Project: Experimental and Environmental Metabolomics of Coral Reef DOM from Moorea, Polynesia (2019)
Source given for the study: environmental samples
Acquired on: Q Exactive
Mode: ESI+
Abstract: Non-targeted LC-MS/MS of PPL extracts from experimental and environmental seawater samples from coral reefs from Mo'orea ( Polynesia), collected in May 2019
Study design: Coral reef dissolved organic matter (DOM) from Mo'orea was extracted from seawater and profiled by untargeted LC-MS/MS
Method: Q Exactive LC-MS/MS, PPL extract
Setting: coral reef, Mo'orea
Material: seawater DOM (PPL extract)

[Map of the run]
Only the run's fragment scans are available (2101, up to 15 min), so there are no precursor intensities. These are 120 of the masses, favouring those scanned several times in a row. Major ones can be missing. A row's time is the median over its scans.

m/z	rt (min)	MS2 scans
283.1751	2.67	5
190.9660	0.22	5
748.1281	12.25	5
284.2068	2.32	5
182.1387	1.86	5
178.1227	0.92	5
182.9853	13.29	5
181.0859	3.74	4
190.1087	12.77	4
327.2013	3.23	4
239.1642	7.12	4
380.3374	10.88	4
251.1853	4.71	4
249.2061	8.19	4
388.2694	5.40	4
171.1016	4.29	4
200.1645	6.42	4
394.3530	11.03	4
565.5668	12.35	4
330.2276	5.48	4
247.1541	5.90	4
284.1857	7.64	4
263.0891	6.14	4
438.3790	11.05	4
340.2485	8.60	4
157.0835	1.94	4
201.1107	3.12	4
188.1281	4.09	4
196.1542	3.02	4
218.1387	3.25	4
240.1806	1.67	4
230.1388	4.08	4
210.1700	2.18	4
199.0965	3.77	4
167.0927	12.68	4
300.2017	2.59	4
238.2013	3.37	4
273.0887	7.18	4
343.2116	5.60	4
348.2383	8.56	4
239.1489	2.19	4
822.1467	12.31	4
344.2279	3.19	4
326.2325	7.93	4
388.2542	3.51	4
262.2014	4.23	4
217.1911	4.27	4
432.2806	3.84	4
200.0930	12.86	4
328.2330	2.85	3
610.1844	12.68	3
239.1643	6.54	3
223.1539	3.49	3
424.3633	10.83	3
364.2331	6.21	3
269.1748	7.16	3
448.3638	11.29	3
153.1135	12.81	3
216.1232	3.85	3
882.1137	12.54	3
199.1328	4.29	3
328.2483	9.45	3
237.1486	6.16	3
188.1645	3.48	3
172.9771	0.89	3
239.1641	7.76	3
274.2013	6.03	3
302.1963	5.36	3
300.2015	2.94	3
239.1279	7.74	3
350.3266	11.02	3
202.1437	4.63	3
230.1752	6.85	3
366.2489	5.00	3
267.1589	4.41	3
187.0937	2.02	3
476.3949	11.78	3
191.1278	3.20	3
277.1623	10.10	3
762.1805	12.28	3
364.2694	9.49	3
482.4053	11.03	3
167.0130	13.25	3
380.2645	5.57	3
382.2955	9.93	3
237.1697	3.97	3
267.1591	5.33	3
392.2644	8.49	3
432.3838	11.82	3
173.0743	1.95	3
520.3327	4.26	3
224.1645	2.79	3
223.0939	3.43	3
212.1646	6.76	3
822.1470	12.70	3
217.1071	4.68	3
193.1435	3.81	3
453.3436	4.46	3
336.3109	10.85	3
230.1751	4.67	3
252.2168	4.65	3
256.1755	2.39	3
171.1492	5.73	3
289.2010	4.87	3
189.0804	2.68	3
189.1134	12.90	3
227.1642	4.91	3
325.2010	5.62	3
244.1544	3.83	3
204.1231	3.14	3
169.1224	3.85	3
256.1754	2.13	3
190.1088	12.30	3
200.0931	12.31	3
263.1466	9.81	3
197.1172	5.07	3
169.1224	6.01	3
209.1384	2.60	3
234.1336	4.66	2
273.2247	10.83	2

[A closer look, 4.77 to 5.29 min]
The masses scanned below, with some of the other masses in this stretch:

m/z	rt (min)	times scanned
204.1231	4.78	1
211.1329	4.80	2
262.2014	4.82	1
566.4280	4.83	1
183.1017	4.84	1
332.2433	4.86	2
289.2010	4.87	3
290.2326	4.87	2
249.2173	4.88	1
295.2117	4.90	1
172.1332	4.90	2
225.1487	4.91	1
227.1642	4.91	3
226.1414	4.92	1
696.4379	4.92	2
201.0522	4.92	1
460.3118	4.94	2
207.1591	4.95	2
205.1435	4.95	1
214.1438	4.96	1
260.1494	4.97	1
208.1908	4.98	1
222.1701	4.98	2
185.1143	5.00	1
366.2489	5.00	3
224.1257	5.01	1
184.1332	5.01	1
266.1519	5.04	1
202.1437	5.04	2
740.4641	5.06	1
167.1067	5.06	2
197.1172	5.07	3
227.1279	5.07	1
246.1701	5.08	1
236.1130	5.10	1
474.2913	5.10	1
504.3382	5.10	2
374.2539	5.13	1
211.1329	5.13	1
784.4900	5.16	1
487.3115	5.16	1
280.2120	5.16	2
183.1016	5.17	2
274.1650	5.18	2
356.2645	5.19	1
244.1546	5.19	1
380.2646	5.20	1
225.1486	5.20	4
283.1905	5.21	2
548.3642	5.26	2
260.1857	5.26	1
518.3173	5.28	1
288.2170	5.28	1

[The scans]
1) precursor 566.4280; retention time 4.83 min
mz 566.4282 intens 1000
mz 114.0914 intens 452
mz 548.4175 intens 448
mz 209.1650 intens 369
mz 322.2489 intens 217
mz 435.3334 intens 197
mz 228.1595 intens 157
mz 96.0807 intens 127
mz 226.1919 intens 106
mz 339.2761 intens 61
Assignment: [M+H]+ of C30H55N5O5; best candidate, uncertain: O=C1CCCCCNC(=O)CCCCCNC(=O)CCCCCNC(=O)CCCCCNC(=O)CCCCCN1. (p = 0.58).
Chance of each structure for C30H55N5O5 [M+H]+: O=C1CCCCCNC(=O)CCCCCNC(=O)CCCCCNC(=O)CCCCCNC(=O)CCCCCN1: 0.58; other: 0.42
Peak formulas, by exact mass: 96.0807: C6H10N+; 114.0914: C6H12NO+; 209.1650: C12H21N2O+; 226.1919: C12H24N3O+; 228.1595: C12H22NO3+; 322.2489: C18H32N3O2+; 339.2761: C18H35N4O2+; 435.3334: C24H43N4O3+; 548.4175: C30H54N5O4+; 566.4282: C30H56N5O5+ (precursor)

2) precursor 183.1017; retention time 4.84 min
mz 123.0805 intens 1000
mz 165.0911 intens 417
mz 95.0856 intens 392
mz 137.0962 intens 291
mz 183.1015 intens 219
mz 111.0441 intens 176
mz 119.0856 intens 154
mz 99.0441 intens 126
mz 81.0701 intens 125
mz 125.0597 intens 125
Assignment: C10H15O3+; most likely C10H14O3 as [M+H]+. No structure assigned. (p = 0.80).
Peak formulas, by exact mass: 81.0701: C6H9+; 95.0856: C7H11+; 99.0441: C5H7O2+; 111.0441: C6H7O2+; 119.0856: C9H11+; 123.0805: C8H11O+; 125.0597: C7H9O2+; 137.0962: C9H13O+; 165.0911: C10H13O2+; 183.1015: C10H15O3+ (precursor)

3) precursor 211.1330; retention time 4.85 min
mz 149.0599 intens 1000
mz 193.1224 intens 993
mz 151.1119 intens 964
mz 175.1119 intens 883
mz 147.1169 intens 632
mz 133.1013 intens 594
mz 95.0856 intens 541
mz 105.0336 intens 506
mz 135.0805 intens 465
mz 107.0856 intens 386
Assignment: The ion is C12H19O3+. (p = 1.00).
Peak formulas, by exact mass: 95.0856: C7H11+; 105.0336: C7H5O+; 107.0856: C8H11+; 133.1013: C10H13+; 135.0805: C9H11O+; 147.1169: C11H15+; 149.0599: C9H9O2+; 151.1119: C10H15O+; 175.1119: C12H15O+; 193.1224: C12H17O2+

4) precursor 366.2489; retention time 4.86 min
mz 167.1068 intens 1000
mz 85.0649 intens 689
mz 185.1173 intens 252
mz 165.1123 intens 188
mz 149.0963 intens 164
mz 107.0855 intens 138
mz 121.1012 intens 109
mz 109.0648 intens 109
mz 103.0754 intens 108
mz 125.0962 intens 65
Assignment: Tentative composition C17H36NO7+. A better scan would help confirm this. (p = 0.80).
Peak formulas, by exact mass: 85.0649: C5H9O+; 103.0754: C5H11O2+; 107.0855: C8H11+; 109.0648: C7H9O+; 125.0962: C8H13O+; 149.0963: C10H13O+; 165.1123: C7H17O4+; 167.1068: C10H15O2+; 185.1173: C10H17O3+

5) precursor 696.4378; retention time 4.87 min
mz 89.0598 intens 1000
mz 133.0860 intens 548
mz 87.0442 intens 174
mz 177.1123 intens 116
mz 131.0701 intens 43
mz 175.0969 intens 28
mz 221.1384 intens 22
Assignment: Likely HO-PEG15-OH, OCCOCCOCCOCCOCCOCCOCCOCCOCCOCCOCCOCCOCCOCCOCCO (C30H62O16, [M+NH4]+). (p = 0.89). Likely class: Organooxygen compounds.
Chance of each structure for C30H62O16 [M+NH4]+: HO-PEG15-OH, OCCOCCOCCOCCOCCOCCOCCOCCOCCOCCOCCOCCOCCOCCOCCO: 0.89; other: 0.11
Peak formulas, by exact mass: 87.0442: C4H7O2+; 89.0598: C4H9O2+ (piece *CCOCCO); 131.0701: C6H11O3+; 133.0860: C6H13O3+ (piece *CCOCCOCCO); 177.1123: C8H17O4+ (piece *CCOCCOCCOCCO)

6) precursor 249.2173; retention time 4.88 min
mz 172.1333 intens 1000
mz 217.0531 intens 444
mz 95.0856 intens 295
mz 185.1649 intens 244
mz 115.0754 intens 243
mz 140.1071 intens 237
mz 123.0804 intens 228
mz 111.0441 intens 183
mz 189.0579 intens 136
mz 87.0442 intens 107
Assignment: No formula scored well. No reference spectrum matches.

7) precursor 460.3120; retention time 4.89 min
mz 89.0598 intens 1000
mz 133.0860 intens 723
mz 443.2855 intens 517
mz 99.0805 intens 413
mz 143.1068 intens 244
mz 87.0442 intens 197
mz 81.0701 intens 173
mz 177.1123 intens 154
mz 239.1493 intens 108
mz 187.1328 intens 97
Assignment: C20H46NO10+; most likely C20H42O10 as [M+NH4]+. No structure assigned. (p = 1.00). Likely class: Organooxygen compounds.
Peak formulas, by exact mass: 81.0701: C6H9+; 87.0442: C4H7O2+; 89.0598: C4H9O2+; 99.0805: C6H11O+; 133.0860: C6H13O3+; 143.1068: C8H15O2+; 177.1123: C8H17O4+; 187.1328: C10H19O3+; 239.1493: C10H23O6+; 443.2855: C20H43O10+

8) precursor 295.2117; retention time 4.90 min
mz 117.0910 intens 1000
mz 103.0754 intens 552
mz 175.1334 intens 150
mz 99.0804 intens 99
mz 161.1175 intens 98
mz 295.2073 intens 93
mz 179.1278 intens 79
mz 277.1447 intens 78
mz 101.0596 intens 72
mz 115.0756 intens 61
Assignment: C14H31O6+; most likely C14H30O6 as [M+H]+. No structure assigned. (p = 0.86).
Peak formulas, by exact mass: 99.0804: C6H11O+; 101.0596: C5H9O2+; 103.0754: C5H11O2+; 115.0756: C6H11O2+; 117.0910: C6H13O2+; 161.1175: C8H17O3+; 175.1334: C9H19O3+; 179.1278: C8H19O4+

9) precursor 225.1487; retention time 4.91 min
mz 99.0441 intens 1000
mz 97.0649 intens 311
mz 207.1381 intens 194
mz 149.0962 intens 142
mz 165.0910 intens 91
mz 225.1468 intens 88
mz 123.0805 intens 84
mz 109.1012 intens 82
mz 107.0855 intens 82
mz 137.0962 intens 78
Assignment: C13H21O3+; most likely C13H20O3 as [M+H]+. No structure assigned. (p = 0.86).
Peak formulas, by exact mass: 97.0649: C6H9O+; 99.0441: C5H7O2+; 107.0855: C8H11+; 109.1012: C8H13+; 123.0805: C8H11O+; 137.0962: C9H13O+; 149.0962: C10H13O+; 165.0910: C10H13O2+; 207.1381: C13H19O2+; 225.1468: C13H21O3+ (precursor)

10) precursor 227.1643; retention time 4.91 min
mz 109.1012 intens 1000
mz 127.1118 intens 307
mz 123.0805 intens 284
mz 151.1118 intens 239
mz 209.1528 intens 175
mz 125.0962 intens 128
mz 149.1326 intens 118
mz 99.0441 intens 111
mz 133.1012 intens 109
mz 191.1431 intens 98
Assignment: The ion is C13H23O3+. (p = 1.00).
Peak formulas, by exact mass: 99.0441: C5H7O2+; 109.1012: C8H13+; 123.0805: C8H11O+; 125.0962: C8H13O+; 127.1118: C8H15O+; 133.1012: C10H13+; 149.1326: C11H17+; 151.1118: C10H15O+; 191.1431: C13H19O+; 209.1528: C13H21O2+

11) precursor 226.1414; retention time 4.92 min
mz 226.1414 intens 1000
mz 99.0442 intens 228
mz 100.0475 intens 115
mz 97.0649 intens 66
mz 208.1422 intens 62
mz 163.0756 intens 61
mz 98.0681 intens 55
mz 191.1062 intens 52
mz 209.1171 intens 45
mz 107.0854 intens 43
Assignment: No formula scored well. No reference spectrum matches.

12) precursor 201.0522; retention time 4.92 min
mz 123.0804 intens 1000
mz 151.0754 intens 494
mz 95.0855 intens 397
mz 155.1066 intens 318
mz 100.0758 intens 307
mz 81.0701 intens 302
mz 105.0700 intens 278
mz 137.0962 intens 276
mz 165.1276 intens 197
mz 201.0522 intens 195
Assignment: By mass alone: 105.0700 C8H9+, 81.0701 C6H9+. No formula scored well. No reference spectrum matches.

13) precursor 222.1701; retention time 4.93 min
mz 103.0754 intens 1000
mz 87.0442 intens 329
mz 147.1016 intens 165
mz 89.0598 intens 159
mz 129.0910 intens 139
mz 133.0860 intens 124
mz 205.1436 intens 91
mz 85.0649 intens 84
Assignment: The ion is C10H24NO4+. (p = 0.99).
Peak formulas, by exact mass: 85.0649: C5H9O+; 87.0442: C4H7O2+; 89.0598: C4H9O2+; 103.0754: C5H11O2+; 129.0910: C7H13O2+; 133.0860: C6H13O3+; 147.1016: C7H15O3+; 205.1436: C10H21O4+

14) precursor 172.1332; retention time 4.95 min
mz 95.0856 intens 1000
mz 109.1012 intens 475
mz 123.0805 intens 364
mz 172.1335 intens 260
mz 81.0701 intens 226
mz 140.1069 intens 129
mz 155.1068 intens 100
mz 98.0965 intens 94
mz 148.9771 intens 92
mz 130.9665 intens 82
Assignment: The ion is C9H18NO2+. (p = 0.97).
Peak formulas, by exact mass: 81.0701: C6H9+; 95.0856: C7H11+; 98.0965: C6H12N+; 109.1012: C8H13+; 123.0805: C8H11O+; 140.1069: C8H14NO+; 155.1068: C9H15O2+; 172.1335: C9H18NO2+ (precursor)

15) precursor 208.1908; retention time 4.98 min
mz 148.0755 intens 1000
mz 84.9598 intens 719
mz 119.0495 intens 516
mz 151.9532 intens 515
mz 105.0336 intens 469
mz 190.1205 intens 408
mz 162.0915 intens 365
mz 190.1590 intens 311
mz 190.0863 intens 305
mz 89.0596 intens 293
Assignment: Tentative composition C10H26NO3+. This spectrum alone may not be enough to confirm it.

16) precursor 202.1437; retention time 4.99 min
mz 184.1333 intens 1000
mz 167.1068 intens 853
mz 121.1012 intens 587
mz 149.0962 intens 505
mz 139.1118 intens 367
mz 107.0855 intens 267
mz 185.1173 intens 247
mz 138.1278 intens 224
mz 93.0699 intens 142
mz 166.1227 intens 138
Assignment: The ion is C10H20NO3+. (p = 1.00).
Peak formulas, by exact mass: 93.0699: C7H9+; 107.0855: C8H11+; 138.1278: C9H16N+; 139.1118: C9H15O+; 149.0962: C10H13O+; 166.1227: C10H16NO+; 167.1068: C10H15O2+; 184.1333: C10H18NO2+; 185.1173: C10H17O3+

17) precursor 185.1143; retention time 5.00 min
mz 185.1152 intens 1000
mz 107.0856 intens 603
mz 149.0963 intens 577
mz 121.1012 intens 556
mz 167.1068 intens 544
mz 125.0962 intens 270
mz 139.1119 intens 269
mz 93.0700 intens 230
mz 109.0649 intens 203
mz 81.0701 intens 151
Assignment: By mass alone: 109.0649 C7H9O+. No formula scored well. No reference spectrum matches.

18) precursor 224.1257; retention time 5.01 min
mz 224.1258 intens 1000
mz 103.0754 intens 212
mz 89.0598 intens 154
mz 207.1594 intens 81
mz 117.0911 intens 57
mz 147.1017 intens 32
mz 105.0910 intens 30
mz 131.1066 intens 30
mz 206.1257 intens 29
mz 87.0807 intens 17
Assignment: The ion is C10H19NNaO3+. Another ion of the same compound would help confirm this. (p = 0.98).
Peak formulas, by exact mass: 87.0807: C5H11O+; 89.0598: C4H9O2+; 103.0754: C5H11O2+; 105.0910: C5H13O2+; 117.0911: C6H13O2+; 131.1066: C7H15O2+; 147.1017: C7H15O3+; 224.1258: C10H19NNaO3+ (precursor)

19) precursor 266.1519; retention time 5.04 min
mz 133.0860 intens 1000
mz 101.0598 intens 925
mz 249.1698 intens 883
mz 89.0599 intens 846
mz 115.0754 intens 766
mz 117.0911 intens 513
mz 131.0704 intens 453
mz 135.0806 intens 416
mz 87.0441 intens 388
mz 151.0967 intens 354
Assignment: By mass alone: 135.0806 C9H11O+, 133.0860 C6H13O3+, 131.0704 C6H11O3+, 117.0911 C6H13O2+, 115.0754 C6H11O2+, 101.0598 C5H9O2+, 89.0599 C4H9O2+, 87.0441 C4H7O2+. Often a marker: 133.0860 (polyethylene glycol unit), 89.0599 (polyethylene glycol unit); isomers are possible. No formula scored well. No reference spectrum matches.

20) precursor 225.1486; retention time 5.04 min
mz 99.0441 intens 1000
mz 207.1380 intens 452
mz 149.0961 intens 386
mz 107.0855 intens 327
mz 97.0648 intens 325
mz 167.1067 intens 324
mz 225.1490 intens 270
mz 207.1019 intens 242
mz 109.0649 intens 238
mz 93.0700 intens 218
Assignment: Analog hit: 7-methylidene-10-oxo-4-propan-2-ylundec-5-enoic acid | C=C(C=CC(CCC(=O)O)C(C)C)CCC(C)=O | [M+H]+ | delta -28.0313 | -C2H4. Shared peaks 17, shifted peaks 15. So [M+H]+ of C13H20O3. The formula is firmer than the structure.
Peak formulas, by exact mass: 93.0700: C7H9+; 97.0648: C6H9O+; 99.0441: C5H7O2+; 107.0855: C8H11+; 109.0649: C7H9O+; 149.0961: C10H13O+; 167.1067: C10H15O2+; 207.1380: C13H19O2+; 225.1490: C13H21O3+ (precursor)

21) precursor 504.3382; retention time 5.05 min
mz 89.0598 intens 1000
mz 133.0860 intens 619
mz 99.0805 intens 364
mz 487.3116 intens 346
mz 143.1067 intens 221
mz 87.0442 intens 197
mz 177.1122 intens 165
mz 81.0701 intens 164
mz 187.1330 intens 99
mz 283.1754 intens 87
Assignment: C22H50NO11+; most likely C22H46O11 as [M+NH4]+. No structure assigned. (p = 0.99). Likely class: Organooxygen compounds.
Peak formulas, by exact mass: 81.0701: C6H9+; 87.0442: C4H7O2+; 89.0598: C4H9O2+; 99.0805: C6H11O+; 133.0860: C6H13O3+; 143.1067: C8H15O2+; 177.1122: C8H17O4+; 187.1330: C10H19O3+; 283.1754: C12H27O7+; 487.3116: C22H47O11+

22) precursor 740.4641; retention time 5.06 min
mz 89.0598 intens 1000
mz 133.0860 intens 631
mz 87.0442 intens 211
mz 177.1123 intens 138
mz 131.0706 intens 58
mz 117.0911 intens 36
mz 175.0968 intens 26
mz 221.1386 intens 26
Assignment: Likely HO-PEG16-OH, OCCOCCOCCOCCOCCOCCOCCOCCOCCOCCOCCOCCOCCOCCOCCOCCO (C32H66O17, [M+NH4]+). (p = 0.84). Likely class: Organooxygen compounds.
Chance of each structure for C32H66O17 [M+NH4]+: HO-PEG16-OH, OCCOCCOCCOCCOCCOCCOCCOCCOCCOCCOCCOCCOCCOCCOCCOCCO: 0.84; other: 0.16
Peak formulas, by exact mass: 87.0442: C4H7O2+; 89.0598: C4H9O2+ (piece *CCOCCO); 131.0706: C6H11O3+; 133.0860: C6H13O3+ (piece *CCOCCOCCO); 177.1123: C8H17O4+ (piece *CCOCCOCCOCCO)

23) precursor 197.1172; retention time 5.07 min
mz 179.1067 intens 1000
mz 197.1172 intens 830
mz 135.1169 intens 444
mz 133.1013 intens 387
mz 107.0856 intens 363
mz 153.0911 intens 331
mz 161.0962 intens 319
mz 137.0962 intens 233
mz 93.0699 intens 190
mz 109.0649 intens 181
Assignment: The ion is C11H17O3+. (p = 1.00).
Peak formulas, by exact mass: 93.0699: C7H9+; 107.0856: C8H11+; 109.0649: C7H9O+; 133.1013: C10H13+; 135.1169: C10H15+; 137.0962: C9H13O+; 153.0911: C9H13O2+; 161.0962: C11H13O+; 179.1067: C11H15O2+; 197.1172: C11H17O3+ (precursor)

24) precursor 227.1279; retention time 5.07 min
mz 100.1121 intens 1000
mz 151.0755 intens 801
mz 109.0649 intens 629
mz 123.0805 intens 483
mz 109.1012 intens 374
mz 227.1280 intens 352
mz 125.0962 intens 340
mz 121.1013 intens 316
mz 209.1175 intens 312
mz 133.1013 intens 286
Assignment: The ion is C12H19O4+. (p = 1.00).
Peak formulas, by exact mass: 109.0649: C7H9O+; 109.1012: C8H13+; 123.0805: C8H11O+; 125.0962: C8H13O+; 133.1013: C10H13+; 151.0755: C9H11O2+; 209.1175: C12H17O3+; 227.1280: C12H19O4+ (precursor)

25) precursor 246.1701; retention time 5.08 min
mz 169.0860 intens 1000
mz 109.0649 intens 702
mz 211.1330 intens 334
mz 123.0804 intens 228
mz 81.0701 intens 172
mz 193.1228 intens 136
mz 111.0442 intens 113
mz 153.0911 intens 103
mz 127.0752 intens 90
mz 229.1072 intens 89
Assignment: The ion is C12H24NO4+. (p = 1.00).
Peak formulas, by exact mass: 81.0701: C6H9+; 109.0649: C7H9O+; 111.0442: C6H7O2+; 123.0804: C8H11O+; 127.0752: C7H11O2+; 153.0911: C9H13O2+; 169.0860: C9H13O3+; 193.1228: C12H17O2+; 211.1330: C12H19O3+

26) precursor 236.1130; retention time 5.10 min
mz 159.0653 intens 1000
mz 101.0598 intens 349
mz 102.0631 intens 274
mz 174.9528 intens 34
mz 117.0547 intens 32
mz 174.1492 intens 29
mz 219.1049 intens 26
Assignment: Likely triacetin, CC(=O)OCC(COC(C)=O)OC(C)=O (C9H14O6, [M+NH4]+). (p = 0.73).
Chance of each structure for C9H14O6 [M+NH4]+: triacetin, CC(=O)OCC(COC(C)=O)OC(C)=O: 0.73; 1,1-diacetyloxypropan-2-yl acetate, CC(=O)OC(C)C(OC(C)=O)OC(C)=O: 0.06; other: 0.21
Peak formulas, by exact mass: 101.0598: C5H9O2+; 159.0653: C7H11O4+

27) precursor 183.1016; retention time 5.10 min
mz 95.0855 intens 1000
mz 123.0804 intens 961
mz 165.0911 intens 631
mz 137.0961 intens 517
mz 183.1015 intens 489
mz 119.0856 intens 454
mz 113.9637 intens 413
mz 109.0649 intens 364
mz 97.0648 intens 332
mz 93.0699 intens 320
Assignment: The ion is C10H15O3+. (p = 0.99).
Peak formulas, by exact mass: 93.0699: C7H9+; 95.0855: C7H11+; 97.0648: C6H9O+; 109.0649: C7H9O+; 119.0856: C9H11+; 123.0804: C8H11O+; 137.0961: C9H13O+; 165.0911: C10H13O2+; 183.1015: C10H15O3+ (precursor)

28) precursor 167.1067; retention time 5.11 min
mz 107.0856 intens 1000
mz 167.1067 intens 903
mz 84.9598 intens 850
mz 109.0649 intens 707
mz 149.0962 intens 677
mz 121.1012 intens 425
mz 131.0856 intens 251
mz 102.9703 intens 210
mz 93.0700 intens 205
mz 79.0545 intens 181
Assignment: The ion is C10H15O2+. Possibly formed in the source. (p = 1.00).
Peak formulas, by exact mass: 79.0545: C6H7+; 93.0700: C7H9+; 107.0856: C8H11+; 109.0649: C7H9O+; 131.0856: C10H11+; 149.0962: C10H13O+; 167.1067: C10H15O2+ (precursor)

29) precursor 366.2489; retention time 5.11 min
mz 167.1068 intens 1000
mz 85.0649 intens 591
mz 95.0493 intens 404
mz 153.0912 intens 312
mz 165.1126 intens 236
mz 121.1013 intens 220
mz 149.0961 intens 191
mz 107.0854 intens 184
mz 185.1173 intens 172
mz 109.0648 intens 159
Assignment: The ion is C17H36NO7+. Another ion of the same compound would help confirm this. (p = 0.94).
Peak formulas, by exact mass: 85.0649: C5H9O+; 95.0493: C6H7O+; 107.0854: C8H11+; 109.0648: C7H9O+; 149.0961: C10H13O+; 153.0912: C9H13O2+; 165.1126: C7H17O4+; 167.1068: C10H15O2+; 185.1173: C10H17O3+

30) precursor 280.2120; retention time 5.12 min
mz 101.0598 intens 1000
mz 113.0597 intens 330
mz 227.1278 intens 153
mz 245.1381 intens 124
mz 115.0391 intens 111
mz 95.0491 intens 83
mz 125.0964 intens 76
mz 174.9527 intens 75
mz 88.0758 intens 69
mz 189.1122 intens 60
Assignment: Tentative composition C13H30NO5+. (p = 0.66).
Peak formulas, by exact mass: 95.0491: C6H7O+; 101.0598: C5H9O2+; 113.0597: C6H9O2+; 115.0391: C5H7O3+; 125.0964: C8H13O+

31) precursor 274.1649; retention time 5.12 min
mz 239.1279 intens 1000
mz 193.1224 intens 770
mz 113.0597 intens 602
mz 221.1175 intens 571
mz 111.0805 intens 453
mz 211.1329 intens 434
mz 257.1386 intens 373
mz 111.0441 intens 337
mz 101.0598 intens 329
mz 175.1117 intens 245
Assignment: The ion is C13H24NO5+. (p = 1.00).
Peak formulas, by exact mass: 101.0598: C5H9O2+; 111.0441: C6H7O2+; 111.0805: C7H11O+; 113.0597: C6H9O2+; 175.1117: C12H15O+; 193.1224: C12H17O2+; 211.1329: C12H19O3+; 221.1175: C13H17O3+; 239.1279: C13H19O4+; 257.1386: C13H21O5+

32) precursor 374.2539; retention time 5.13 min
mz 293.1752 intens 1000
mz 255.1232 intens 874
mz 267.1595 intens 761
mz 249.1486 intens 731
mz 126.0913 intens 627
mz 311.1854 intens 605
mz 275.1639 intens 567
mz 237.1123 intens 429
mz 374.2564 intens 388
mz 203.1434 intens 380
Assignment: Likely calcium adduct ion: CaC14H39N4O3Na+. (p = 0.64)

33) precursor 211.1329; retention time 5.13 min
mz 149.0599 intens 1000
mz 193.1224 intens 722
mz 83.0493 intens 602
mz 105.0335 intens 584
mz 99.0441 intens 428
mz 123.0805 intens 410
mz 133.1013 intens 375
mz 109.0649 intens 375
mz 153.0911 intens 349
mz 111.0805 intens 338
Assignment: The ion is C12H19O3+. (p = 1.00).
Peak formulas, by exact mass: 83.0493: C5H7O+; 99.0441: C5H7O2+; 105.0335: C7H5O+; 109.0649: C7H9O+; 111.0805: C7H11O+; 123.0805: C8H11O+; 133.1013: C10H13+; 149.0599: C9H9O2+; 153.0911: C9H13O2+; 193.1224: C12H17O2+

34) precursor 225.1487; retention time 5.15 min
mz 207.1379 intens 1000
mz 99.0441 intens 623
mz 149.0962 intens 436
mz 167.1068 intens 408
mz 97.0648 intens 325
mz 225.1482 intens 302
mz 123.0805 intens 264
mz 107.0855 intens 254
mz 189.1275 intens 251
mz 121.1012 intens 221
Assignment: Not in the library, but it fragments like 7-methylidene-10-oxo-4-propan-2-ylundec-5-enoic acid (C=C(C=CC(CCC(=O)O)C(C)C)CCC(C)=O) offset by -28.0313 = -C2H4. (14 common, 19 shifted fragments) So [M+H]+ of C13H20O3. The link is tentative.
Peak formulas, by exact mass: 97.0648: C6H9O+; 99.0441: C5H7O2+; 107.0855: C8H11+; 123.0805: C8H11O+; 149.0962: C10H13O+; 167.1068: C10H15O2+; 189.1275: C13H17O+; 207.1379: C13H19O2+; 225.1482: C13H21O3+ (precursor)

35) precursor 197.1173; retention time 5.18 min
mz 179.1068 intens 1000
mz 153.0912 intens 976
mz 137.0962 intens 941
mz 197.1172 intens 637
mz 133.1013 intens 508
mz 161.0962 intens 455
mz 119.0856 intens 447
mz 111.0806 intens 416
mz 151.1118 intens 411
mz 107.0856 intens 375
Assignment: Level 3: related to the [M+H-H2O]+ ion of 5-(6-Methyl-6-hydroxyheptyl)furan-2(5H)-one, CC(C)(O)CCCCCC1C=CC(=O)O1, with +O -CH2 (+1.9793 Da). (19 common, 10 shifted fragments) That gives C11H17O3+. The formula is firmer than the structure.
Peak formulas, by exact mass: 107.0856: C8H11+; 111.0806: C7H11O+; 119.0856: C9H11+; 133.1013: C10H13+; 137.0962: C9H13O+; 151.1118: C10H15O+; 153.0912: C9H13O2+; 161.0962: C11H13O+; 179.1068: C11H15O2+; 197.1172: C11H17O3+ (precursor)

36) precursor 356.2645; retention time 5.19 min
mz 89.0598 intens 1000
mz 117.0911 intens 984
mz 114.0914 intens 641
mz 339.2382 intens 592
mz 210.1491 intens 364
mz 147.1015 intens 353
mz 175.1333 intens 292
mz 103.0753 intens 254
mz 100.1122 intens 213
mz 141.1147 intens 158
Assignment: The ion is C16H38NO7+. (p = 1.00). Likely class: Organooxygen compounds.
Peak formulas, by exact mass: 89.0598: C4H9O2+; 103.0753: C5H11O2+; 117.0911: C6H13O2+; 147.1015: C7H15O3+; 175.1333: C9H19O3+; 339.2382: C16H35O7+

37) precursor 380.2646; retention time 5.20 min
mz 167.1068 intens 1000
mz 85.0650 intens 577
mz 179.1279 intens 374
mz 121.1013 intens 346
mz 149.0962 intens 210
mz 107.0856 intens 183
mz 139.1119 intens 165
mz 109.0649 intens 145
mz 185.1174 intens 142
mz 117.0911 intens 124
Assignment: C18H38NO7+; most likely C18H34O7 as [M+NH4]+. No structure assigned. (p = 0.97).
Peak formulas, by exact mass: 85.0650: C5H9O+; 107.0856: C8H11+; 109.0649: C7H9O+; 117.0911: C6H13O2+; 139.1119: C9H15O+; 149.0962: C10H13O+; 167.1068: C10H15O2+; 179.1279: C8H19O4+; 185.1174: C10H17O3+

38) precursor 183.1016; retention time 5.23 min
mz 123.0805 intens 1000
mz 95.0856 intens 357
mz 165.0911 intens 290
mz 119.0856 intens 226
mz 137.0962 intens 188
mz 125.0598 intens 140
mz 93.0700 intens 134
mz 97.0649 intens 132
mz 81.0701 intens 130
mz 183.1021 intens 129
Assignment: The ion is C10H15O3+. (p = 1.00).
Peak formulas, by exact mass: 81.0701: C6H9+; 93.0700: C7H9+; 95.0856: C7H11+; 97.0649: C6H9O+; 119.0856: C9H11+; 123.0805: C8H11O+; 125.0598: C7H9O2+; 137.0962: C9H13O+; 165.0911: C10H13O2+; 183.1021: C10H15O3+ (precursor)

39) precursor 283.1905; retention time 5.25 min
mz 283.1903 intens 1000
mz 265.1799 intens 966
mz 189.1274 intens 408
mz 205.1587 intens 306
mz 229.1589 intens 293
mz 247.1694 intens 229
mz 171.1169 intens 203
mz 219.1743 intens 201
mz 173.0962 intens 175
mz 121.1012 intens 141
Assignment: C16H27O4+; most likely C16H26O4 as [M+H]+. No structure assigned. (p = 0.98).
Peak formulas, by exact mass: 171.1169: C13H15+; 189.1274: C13H17O+; 205.1587: C14H21O+; 219.1743: C15H23O+; 229.1589: C16H21O+; 247.1694: C16H23O2+; 265.1799: C16H25O3+; 283.1903: C16H27O4+ (precursor)

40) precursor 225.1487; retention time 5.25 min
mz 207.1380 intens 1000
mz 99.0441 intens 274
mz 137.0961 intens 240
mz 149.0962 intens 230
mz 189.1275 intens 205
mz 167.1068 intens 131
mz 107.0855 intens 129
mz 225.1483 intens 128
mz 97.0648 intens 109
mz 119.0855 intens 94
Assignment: The ion is C13H21O3+. (p = 1.00).
Peak formulas, by exact mass: 97.0648: C6H9O+; 99.0441: C5H7O2+; 107.0855: C8H11+; 119.0855: C9H11+; 137.0961: C9H13O+; 149.0962: C10H13O+; 167.1068: C10H15O2+; 189.1275: C13H17O+; 207.1380: C13H19O2+; 225.1483: C13H21O3+ (precursor)

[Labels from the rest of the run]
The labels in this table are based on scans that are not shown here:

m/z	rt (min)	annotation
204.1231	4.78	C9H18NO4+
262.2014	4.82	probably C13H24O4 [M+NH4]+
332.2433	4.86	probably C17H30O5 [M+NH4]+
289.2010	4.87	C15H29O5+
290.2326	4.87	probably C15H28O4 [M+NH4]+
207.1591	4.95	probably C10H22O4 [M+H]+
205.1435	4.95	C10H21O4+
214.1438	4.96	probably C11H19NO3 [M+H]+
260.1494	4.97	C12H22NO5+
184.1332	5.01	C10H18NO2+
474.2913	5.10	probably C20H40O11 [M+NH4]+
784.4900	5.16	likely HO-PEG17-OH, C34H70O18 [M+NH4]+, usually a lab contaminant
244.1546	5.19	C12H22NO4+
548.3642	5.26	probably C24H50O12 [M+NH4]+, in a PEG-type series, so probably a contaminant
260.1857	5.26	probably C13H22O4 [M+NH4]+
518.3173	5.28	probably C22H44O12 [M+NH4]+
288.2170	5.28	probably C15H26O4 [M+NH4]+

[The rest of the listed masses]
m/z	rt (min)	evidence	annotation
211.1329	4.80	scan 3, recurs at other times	C12H19O3+ (perhaps background, or a peak's tail)
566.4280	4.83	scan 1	tentatively O=C1CCCCCNC(=O)CCCCCNC(=O)CCCCCNC(=O)CCCCCNC(=O)CCCCCN1, C30H55N5O5 [M+H]+, usually a lab contaminant
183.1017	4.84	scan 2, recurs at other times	probably C10H14O3 [M+H]+ (perhaps background, or a peak's tail)
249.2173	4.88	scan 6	unknown
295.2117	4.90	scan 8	probably C14H30O6 [M+H]+
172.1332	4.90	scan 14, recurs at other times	C9H18NO2+ (perhaps background, or a peak's tail)
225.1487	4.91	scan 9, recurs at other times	probably C13H20O3 [M+H]+ (perhaps background, or a peak's tail)
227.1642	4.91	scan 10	C13H23O3+
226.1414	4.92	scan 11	unknown
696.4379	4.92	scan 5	likely HO-PEG15-OH, C30H62O16 [M+NH4]+, usually a lab contaminant
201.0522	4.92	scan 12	unknown
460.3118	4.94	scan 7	probably C20H42O10 [M+NH4]+, in a PEG-type series, so probably a contaminant
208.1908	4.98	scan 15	tentatively C10H26NO3+
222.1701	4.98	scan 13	C10H24NO4+
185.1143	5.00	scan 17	unknown
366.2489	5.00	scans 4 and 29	tentatively C17H36NO7+
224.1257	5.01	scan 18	probably C10H19NNaO3+
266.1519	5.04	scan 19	unknown
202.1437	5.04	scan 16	C10H20NO3+
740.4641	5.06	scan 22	likely HO-PEG16-OH, C32H66O17 [M+NH4]+, usually a lab contaminant
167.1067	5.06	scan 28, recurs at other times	C10H15O2+ (perhaps background, or a peak's tail)
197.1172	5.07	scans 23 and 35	C11H17O3+
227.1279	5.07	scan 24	C12H19O4+
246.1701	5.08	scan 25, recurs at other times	C12H24NO4+ (perhaps background, or a peak's tail)
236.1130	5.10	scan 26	likely triacetin, C9H14O6 [M+NH4]+
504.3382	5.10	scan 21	probably C22H46O11 [M+NH4]+, in a PEG-type series, so probably a contaminant
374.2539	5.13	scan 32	probably a calcium adduct ion
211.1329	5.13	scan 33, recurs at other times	C12H19O3+ (perhaps background, or a peak's tail)
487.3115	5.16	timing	probably [M+H]+ of the molecule that gives 504.3382 (C22H46O11), in a PEG-type series, so probably a contaminant
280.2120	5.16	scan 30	tentatively C13H30NO5+
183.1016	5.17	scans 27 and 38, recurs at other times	C10H15O3+ (perhaps background, or a peak's tail)
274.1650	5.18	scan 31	C13H24NO5+
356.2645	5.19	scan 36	C16H38NO7+
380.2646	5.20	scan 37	probably C18H34O7 [M+NH4]+
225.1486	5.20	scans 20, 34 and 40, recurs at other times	probably C13H20O3 [M+H]+ (perhaps background, or a peak's tail)
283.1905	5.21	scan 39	probably C16H26O4 [M+H]+

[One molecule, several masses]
- At 5.10 min, 2 masses probably come from one molecule, C22H46O11, in a PEG-type series, so probably a contaminant: 504.3382 [M+NH4]+ and 487.3115 [M+H]+.